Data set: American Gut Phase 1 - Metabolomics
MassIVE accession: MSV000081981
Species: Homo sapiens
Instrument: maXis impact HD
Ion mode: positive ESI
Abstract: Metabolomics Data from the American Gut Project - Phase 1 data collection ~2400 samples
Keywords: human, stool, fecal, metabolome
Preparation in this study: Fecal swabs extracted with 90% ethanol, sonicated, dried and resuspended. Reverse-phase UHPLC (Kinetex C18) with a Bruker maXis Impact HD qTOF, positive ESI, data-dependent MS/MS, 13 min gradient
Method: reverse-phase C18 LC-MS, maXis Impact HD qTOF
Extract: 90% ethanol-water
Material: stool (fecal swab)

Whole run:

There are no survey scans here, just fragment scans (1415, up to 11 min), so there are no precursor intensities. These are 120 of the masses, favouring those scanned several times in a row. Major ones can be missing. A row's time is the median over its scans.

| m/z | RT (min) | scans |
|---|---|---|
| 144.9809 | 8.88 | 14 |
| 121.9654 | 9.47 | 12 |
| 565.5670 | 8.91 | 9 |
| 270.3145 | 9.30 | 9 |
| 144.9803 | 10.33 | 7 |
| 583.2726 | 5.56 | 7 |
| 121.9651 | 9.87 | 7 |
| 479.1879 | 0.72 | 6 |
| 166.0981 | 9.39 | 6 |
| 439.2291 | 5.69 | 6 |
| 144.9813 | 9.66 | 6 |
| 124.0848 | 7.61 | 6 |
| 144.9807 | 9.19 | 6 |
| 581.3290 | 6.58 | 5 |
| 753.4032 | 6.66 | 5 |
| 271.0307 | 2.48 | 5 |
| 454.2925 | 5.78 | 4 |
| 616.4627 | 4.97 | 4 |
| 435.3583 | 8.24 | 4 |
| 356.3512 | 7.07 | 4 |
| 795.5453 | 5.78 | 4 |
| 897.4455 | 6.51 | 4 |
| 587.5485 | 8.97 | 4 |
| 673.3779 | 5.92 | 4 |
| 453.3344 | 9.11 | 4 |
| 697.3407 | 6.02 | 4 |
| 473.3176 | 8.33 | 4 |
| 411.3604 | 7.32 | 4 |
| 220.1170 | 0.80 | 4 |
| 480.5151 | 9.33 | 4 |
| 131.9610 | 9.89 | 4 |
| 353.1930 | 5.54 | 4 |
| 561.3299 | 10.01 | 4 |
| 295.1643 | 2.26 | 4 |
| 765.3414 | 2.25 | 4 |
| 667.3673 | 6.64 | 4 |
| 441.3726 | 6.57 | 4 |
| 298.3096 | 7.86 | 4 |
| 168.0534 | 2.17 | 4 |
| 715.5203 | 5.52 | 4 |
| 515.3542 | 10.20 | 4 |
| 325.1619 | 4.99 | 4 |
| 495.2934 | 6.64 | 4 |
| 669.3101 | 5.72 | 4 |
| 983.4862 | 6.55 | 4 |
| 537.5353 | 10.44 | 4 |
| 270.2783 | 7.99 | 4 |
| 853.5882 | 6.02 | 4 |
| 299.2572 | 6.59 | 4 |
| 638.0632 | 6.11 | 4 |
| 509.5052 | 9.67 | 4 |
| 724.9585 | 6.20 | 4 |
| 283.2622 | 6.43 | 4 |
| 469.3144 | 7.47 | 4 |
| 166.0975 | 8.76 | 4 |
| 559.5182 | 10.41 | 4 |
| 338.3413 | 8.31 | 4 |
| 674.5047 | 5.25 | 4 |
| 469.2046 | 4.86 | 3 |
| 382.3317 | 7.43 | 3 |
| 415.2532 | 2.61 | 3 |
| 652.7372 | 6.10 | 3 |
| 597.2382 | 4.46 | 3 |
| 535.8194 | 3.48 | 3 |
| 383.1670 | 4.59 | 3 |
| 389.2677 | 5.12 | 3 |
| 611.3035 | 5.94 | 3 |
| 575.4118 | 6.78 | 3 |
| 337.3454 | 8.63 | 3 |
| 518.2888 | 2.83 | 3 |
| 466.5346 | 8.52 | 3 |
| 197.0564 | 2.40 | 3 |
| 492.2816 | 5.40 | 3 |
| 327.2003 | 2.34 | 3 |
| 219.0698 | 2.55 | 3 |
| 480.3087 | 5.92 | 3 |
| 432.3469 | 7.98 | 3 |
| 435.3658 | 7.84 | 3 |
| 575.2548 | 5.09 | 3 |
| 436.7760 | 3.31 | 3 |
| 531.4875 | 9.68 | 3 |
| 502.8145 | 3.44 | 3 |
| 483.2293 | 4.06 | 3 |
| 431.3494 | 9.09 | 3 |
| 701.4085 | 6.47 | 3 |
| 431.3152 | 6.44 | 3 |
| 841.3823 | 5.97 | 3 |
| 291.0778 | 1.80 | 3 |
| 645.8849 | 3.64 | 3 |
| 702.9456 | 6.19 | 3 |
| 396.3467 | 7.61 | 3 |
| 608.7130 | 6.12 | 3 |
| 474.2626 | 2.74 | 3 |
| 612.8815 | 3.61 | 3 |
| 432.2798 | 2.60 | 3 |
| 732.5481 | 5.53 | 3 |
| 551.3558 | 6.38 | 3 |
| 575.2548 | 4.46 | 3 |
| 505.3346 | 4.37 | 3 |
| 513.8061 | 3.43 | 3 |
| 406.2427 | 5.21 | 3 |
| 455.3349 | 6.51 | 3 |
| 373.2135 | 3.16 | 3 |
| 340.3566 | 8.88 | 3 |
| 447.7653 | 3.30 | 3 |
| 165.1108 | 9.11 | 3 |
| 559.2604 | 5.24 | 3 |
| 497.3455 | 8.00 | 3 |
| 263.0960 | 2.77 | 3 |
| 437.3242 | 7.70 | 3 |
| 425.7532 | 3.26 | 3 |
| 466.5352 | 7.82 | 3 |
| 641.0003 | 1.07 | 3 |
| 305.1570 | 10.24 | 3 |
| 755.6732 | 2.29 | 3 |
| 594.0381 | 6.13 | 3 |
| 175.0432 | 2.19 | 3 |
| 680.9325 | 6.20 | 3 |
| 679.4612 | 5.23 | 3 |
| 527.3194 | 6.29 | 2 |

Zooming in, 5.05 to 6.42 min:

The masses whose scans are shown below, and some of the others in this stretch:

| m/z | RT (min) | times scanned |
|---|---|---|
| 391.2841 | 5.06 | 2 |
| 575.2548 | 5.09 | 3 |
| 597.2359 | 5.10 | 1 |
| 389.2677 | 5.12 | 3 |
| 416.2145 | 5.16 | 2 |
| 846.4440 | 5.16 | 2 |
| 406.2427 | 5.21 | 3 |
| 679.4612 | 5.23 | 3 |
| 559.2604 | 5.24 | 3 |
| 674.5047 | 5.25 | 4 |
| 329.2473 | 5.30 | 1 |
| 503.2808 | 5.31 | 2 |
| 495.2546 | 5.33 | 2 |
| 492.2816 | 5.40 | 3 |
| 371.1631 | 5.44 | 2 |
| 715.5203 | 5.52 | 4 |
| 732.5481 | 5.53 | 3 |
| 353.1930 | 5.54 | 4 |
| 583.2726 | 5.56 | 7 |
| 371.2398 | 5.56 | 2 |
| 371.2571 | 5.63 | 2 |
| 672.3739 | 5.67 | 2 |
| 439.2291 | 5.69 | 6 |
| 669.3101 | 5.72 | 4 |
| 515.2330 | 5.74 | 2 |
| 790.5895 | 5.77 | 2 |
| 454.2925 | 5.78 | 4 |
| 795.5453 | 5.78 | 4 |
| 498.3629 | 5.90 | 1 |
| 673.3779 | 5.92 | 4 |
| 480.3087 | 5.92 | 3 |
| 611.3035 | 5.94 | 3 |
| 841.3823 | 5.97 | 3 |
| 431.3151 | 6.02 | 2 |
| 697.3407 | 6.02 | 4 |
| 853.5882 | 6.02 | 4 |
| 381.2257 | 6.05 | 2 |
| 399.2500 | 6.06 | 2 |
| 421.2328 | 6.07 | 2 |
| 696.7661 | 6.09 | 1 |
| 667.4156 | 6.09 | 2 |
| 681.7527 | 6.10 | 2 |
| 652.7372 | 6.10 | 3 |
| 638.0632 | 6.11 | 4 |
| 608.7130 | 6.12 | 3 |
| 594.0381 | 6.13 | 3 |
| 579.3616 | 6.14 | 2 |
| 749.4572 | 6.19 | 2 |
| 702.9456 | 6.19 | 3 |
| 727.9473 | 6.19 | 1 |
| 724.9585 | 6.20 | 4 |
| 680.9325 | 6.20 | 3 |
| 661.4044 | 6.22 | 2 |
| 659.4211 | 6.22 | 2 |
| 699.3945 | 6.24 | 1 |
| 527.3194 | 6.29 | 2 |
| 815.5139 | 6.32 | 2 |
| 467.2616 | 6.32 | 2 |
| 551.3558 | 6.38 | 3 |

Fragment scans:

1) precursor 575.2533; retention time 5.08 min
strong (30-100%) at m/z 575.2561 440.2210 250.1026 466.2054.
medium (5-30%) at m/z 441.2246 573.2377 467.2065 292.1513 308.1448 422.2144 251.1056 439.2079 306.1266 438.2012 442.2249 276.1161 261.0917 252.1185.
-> Likely para-Hydroxyatorvastatin, CC(C)c1c(C(=O)Nc2ccc(O)cc2)c(-c2ccccc2)c(-c2ccc(F)cc2)n1CCC(O)CC(O)CC(=O)O or a close isomer (C33H35FN2O6, [M+H]+). Class: Pyrroles.
Structure candidates for C33H35FN2O6 [M+H]+, most likely first:
para-Hydroxyatorvastatin, CC(C)c1c(C(=O)Nc2ccc(O)cc2)c(-c2ccccc2)c(-c2ccc(F)cc2)n1CCC(O)CC(O)CC(=O)O, p=0.38
ortho-Hydroxyatorvastatin, CC(C)c1c(C(=O)Nc2ccccc2O)c(-c2ccccc2)c(-c2ccc(F)cc2)n1CCC(O)CC(O)CC(=O)O, p=0.12
not listed, p=0.50
Peaks:
250.1026 C17H13FN+
252.1185 C17H15FN+
276.1161 C19H15FN+
308.1448 C20H19FNO+
422.2144 C29H27FN2+•
466.2054 C30H27FN2O2+•
575.2561 C33H36FN2O6+ precursor

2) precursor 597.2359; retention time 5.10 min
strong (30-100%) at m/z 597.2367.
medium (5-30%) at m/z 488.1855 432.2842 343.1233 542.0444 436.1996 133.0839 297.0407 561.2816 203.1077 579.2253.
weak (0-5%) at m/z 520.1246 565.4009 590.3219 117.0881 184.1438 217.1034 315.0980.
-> Elutes with scan 1, and together they fit one molecule, C33H35FN2O6, as [M+H]+ there and [M+Na]+ here. The ion is then C33H35FN2NaO6+.

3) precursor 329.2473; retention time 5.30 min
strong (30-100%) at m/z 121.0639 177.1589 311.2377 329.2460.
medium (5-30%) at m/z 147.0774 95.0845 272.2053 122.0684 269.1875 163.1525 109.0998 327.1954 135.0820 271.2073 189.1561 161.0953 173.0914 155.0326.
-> Composition C22H33O2+; not identified further.

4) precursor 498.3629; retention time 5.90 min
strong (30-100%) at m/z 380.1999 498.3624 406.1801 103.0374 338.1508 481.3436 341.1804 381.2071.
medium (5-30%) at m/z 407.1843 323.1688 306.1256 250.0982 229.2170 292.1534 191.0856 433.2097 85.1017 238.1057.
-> Composition C24H52NO9+; not identified further. A better scan would help confirm this. Much of the strong signal is not assigned to this ion.

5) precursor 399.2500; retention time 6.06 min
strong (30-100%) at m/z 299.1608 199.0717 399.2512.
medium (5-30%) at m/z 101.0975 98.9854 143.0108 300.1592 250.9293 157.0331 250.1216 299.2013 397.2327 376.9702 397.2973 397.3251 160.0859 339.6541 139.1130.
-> Likely Tri(butoxyethyl)phosphate, CCCCOCCOP(=O)(OCCOCCCC)OCCOCCCC or a close isomer (C18H39O7P, [M+H]+). Class: Organic phosphoric acids and derivatives.
Structure candidates for C18H39O7P [M+H]+, most likely first:
Tri(butoxyethyl)phosphate, CCCCOCCOP(=O)(OCCOCCCC)OCCOCCCC, p=0.51
tris[1-(2-methylpropoxy)ethyl] phosphate, CC(C)COC(C)OP(=O)(OC(C)OCC(C)C)OC(C)OCC(C)C, p=0.16
tris(1-propoxypropyl) phosphate, CCCOC(CC)OP(=O)(OC(CC)OCCC)OC(CC)OCCC, p=0.07
not listed, p=0.26
Peaks:
143.0108 C2H8O5P+
199.0717 C6H16O5P+
299.1608 C12H28O6P+
399.2512 C18H40O7P+ precursor

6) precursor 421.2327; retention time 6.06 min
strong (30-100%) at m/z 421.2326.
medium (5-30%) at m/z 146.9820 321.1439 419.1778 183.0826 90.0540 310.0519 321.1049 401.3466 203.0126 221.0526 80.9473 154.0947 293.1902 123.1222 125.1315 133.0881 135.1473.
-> Elutes with scan 5, and the two masses fit one molecule, C18H39O7P, as [M+H]+ there and [M+Na]+ here. Likely Tri(butoxyethyl)phosphate, CCCCOCCOP(=O)(OCCOCCCC)OCCOCCCC or a close isomer (C18H39O7P, [M+Na]+).

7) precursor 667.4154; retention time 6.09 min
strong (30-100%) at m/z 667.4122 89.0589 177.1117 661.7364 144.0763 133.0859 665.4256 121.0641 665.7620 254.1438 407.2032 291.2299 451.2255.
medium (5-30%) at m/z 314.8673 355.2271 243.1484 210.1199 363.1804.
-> By mass alone: 133.0859 C6H13O3+, 89.0589 C4H9O2+. Commonly read as 133.0859 (polyethylene glycol unit), 89.0589 (polyethylene glycol unit), though other structures fit.

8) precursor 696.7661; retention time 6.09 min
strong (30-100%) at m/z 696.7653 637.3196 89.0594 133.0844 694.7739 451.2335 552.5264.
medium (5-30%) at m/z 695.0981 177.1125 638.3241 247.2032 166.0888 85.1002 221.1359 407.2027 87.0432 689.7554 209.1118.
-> By mass alone: 89.0594 C4H9O2+, 87.0432 C4H7O2+, 85.1002 C6H13+. Commonly read as 89.0594 (polyethylene glycol unit), though other structures fit.

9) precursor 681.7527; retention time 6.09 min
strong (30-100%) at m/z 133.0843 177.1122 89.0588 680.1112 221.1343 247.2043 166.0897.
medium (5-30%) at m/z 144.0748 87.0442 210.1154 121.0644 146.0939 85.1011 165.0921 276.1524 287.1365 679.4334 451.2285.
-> By mass alone: 89.0588 C4H9O2+, 87.0442 C4H7O2+, 85.1011 C6H13+. Commonly read as 89.0588 (polyethylene glycol unit), though other structures fit.

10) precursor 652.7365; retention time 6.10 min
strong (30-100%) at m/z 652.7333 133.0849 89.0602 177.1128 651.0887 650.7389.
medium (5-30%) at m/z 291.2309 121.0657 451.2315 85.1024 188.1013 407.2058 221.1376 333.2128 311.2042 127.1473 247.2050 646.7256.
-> By mass alone: 127.1473 C9H19+, 89.0602 C4H9O2+. Commonly read as 89.0602 (polyethylene glycol unit), though other structures fit.

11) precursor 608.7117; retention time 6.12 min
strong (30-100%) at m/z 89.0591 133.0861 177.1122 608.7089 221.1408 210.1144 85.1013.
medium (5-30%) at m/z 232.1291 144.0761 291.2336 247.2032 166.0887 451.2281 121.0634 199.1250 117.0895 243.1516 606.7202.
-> By mass alone: 144.0761 C5H10N3O2+, 133.0861 C6H13O3+, 89.0591 C4H9O2+, 85.1013 C6H13+. Commonly read as 133.0861 (polyethylene glycol unit), 89.0591 (polyethylene glycol unit), though other structures fit.

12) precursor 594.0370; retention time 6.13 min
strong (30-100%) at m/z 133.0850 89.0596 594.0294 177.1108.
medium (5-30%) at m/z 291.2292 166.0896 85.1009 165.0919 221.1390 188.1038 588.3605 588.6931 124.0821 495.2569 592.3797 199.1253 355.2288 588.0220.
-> By mass alone: 89.0596 C4H9O2+, 85.1009 C6H13+. Commonly read as 89.0596 (polyethylene glycol unit), though other structures fit.

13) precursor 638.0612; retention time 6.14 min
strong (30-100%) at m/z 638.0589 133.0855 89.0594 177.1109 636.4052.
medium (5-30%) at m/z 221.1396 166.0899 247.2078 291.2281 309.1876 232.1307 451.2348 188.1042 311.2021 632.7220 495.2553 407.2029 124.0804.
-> By mass alone: 89.0594 C4H9O2+. Commonly read as 89.0594 (polyethylene glycol unit), though other structures fit.

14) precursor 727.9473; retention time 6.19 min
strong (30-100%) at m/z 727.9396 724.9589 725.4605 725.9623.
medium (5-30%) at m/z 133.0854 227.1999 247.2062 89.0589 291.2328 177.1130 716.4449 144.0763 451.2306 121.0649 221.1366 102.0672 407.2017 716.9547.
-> By mass alone: 121.0649 C8H9O+, 89.0589 C4H9O2+. Commonly read as 89.0589 (polyethylene glycol unit), though other structures fit.

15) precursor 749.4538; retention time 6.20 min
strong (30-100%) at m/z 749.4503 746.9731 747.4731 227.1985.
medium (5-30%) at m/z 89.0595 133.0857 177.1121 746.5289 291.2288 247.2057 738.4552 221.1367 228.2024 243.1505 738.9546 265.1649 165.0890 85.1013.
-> By mass alone: 89.0595 C4H9O2+, 85.1013 C6H13+. Commonly read as 89.0595 (polyethylene glycol unit), though other structures fit.

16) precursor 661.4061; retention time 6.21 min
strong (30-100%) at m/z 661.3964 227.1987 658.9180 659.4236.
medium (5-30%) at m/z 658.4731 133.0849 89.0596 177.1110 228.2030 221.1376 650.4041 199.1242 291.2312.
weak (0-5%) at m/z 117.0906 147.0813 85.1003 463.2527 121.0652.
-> By mass alone: 121.0652 C8H9O+, 89.0596 C4H9O2+, 85.1003 C6H13+. Commonly read as 89.0596 (polyethylene glycol unit), though other structures fit.

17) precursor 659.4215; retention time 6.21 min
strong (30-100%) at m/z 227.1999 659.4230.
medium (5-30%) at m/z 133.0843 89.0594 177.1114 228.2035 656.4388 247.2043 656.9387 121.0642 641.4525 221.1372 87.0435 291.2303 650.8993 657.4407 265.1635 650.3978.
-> Best ion formula, uncertain: C31H63O14+.
Peaks:
87.0435 C4H7O2+
89.0594 C4H9O2+
121.0642 C8H9O+
177.1114 C8H17O4+
221.1372 C10H21O5+
227.1999 C14H27O2+
247.2043 C17H27O+
265.1635 C12H25O6+
291.2303 C19H31O2+
659.4230 C31H63O14+ precursor

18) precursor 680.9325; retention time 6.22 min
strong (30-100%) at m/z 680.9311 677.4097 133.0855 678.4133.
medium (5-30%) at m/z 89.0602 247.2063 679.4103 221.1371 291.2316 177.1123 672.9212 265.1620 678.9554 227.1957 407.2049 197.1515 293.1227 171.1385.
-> By mass alone: 171.1385 C10H19O2+, 89.0602 C4H9O2+. Commonly read as 89.0602 (polyethylene glycol unit), though other structures fit.

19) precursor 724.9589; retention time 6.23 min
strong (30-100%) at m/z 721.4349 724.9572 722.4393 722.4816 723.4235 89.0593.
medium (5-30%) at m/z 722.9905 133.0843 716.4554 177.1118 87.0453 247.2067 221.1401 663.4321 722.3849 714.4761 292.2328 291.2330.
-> By mass alone: 89.0593 C4H9O2+. Commonly read as 89.0593 (polyethylene glycol unit), though other structures fit.

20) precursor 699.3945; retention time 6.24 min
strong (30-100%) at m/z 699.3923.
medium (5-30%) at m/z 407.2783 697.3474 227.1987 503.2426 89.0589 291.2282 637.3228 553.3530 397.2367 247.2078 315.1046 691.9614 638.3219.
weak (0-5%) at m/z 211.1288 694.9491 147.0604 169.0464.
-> Best ion formula, uncertain: C34H60NaO13+. This ion alone may not settle the call.

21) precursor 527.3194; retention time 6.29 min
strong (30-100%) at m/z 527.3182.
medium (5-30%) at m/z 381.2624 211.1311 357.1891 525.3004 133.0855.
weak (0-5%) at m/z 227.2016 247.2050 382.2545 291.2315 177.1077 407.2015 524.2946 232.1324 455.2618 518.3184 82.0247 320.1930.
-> Likely Rha-C10-C10, CCCCCCCC(CC(=O)O)OC(=O)CC(CCCCCCC)OC1OC(C)C(O)C(O)C1O or a close isomer (C26H48O9, [M+Na]+).
Structure candidates for C26H48O9 [M+Na]+, most likely first:
Rha-C10-C10, CCCCCCCC(CC(=O)O)OC(=O)CC(CCCCCCC)OC1OC(C)C(O)C(O)C1O, p=0.43
CC1OC(OCCCCCCCCCC(=O)OCCCCCCCCCC(=O)O)C(O)C(O)C1O, p=0.05
CCCCCCCCC(OC(=O)CC(CCCCCCC)OC1OC(C)C(O)C(O)C1O)C(=O)O, p=0.04
not listed, p=0.48
Peaks:
133.0855 C6H13O3+
211.1311 C10H20NaO3+
247.2050 C17H27O+
291.2315 C19H31O2+
527.3182 C26H48NaO9+ precursor

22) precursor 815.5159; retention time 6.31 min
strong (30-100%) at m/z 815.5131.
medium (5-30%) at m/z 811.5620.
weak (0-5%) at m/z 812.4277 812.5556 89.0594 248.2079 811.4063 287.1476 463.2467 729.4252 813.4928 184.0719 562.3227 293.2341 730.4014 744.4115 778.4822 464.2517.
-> Best ion formula, uncertain: C41H76NaO14+. This ion alone may not settle the call.

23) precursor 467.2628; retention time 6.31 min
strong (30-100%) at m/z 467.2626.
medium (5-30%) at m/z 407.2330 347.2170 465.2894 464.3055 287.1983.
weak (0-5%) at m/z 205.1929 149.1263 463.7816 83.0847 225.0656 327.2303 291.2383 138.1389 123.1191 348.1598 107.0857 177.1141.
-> Best ion formula, uncertain: C23H40NaO8+. A better scan would help confirm this.

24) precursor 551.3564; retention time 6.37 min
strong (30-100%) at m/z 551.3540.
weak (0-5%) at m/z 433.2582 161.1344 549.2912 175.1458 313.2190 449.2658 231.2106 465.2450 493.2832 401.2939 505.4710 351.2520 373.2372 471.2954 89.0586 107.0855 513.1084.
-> Best ion formula, uncertain: C31H51O8+. A better scan would help confirm this.

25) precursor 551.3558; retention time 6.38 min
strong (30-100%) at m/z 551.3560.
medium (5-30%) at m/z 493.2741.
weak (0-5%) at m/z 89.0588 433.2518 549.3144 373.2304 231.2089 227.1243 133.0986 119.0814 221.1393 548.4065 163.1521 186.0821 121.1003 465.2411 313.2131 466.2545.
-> Best ion formula, uncertain: C31H51O8+. A better scan would help confirm this.

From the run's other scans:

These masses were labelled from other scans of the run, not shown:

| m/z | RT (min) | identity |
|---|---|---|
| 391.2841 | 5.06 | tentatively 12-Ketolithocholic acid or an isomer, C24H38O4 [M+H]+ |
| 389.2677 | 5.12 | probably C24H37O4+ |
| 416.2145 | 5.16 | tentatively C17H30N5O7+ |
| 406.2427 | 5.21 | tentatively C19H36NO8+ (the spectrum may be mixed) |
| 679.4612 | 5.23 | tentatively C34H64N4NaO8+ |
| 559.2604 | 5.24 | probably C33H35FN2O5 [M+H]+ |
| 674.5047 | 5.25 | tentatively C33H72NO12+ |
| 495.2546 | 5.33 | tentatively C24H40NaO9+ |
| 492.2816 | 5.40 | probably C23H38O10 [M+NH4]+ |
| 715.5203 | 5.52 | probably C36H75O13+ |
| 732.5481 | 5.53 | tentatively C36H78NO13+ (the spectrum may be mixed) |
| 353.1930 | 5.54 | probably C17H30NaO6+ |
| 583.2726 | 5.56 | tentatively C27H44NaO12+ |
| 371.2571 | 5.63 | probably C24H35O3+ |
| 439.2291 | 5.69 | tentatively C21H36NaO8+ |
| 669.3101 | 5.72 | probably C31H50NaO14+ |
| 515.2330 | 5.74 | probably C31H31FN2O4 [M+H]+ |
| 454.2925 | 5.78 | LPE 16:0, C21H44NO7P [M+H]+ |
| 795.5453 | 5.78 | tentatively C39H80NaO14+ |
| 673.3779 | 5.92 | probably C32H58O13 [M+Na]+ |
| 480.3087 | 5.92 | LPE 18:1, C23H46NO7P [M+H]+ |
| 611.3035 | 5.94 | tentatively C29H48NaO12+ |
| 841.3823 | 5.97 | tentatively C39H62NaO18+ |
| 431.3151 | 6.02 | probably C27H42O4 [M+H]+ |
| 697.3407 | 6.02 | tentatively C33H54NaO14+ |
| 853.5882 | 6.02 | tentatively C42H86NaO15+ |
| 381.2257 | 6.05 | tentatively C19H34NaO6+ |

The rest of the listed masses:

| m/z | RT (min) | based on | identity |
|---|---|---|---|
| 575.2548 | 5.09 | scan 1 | likely para-Hydroxyatorvastatin or an isomer, C33H35FN2O6 [M+H]+ |
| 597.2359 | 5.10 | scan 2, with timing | probably [M+Na]+ of the molecule that gives 575.2548 (likely para-Hydroxyatorvastatin or an isomer) |
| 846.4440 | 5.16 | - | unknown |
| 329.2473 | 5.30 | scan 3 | probably C22H33O2+ |
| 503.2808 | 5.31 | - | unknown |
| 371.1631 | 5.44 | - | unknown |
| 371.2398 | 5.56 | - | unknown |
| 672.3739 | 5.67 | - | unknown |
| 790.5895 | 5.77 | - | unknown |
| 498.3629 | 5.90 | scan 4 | probably C24H52NO9+ (the spectrum may be mixed) |
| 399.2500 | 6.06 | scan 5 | likely Tri(butoxyethyl)phosphate or an isomer, C18H39O7P [M+H]+, usually a lab contaminant |
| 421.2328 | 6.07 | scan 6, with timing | probably [M+Na]+ of the molecule that gives 399.2500 (likely Tri(butoxyethyl)phosphate or an isomer), usually a lab contaminant |
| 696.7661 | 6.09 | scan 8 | unknown |
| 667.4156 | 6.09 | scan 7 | unknown |
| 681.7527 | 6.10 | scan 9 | unknown |
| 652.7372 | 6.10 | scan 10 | unknown |
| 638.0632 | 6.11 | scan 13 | unknown |
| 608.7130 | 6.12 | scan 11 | unknown |
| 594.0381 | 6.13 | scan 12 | unknown |
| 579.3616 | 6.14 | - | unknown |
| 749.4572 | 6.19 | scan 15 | unknown |
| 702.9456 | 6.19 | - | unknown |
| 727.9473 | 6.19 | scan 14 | unknown |
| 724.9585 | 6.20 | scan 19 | unknown |
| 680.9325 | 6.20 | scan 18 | unknown |
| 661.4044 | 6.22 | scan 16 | unknown |
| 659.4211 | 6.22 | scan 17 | tentatively C31H63O14+ |
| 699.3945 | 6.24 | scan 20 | tentatively C34H60NaO13+ |
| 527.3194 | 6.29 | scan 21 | likely Rha-C10-C10 or an isomer, C26H48O9 [M+Na]+ |
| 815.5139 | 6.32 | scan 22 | tentatively C41H76NaO14+ |
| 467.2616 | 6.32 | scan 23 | tentatively C23H40NaO8+ |
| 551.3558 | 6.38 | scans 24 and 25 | tentatively C31H51O8+ |

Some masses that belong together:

- At 5.09 min, 2 masses probably come from one molecule, likely para-Hydroxyatorvastatin or an isomer (C33H35FN2O6): 575.2548 [M+H]+ and 597.2359 [M+Na]+.
- At 6.06 min, 2 masses probably come from one molecule, likely Tri(butoxyethyl)phosphate or an isomer (C18H39O7P), usually a lab contaminant: 399.2500 [M+H]+ and 421.2328 [M+Na]+.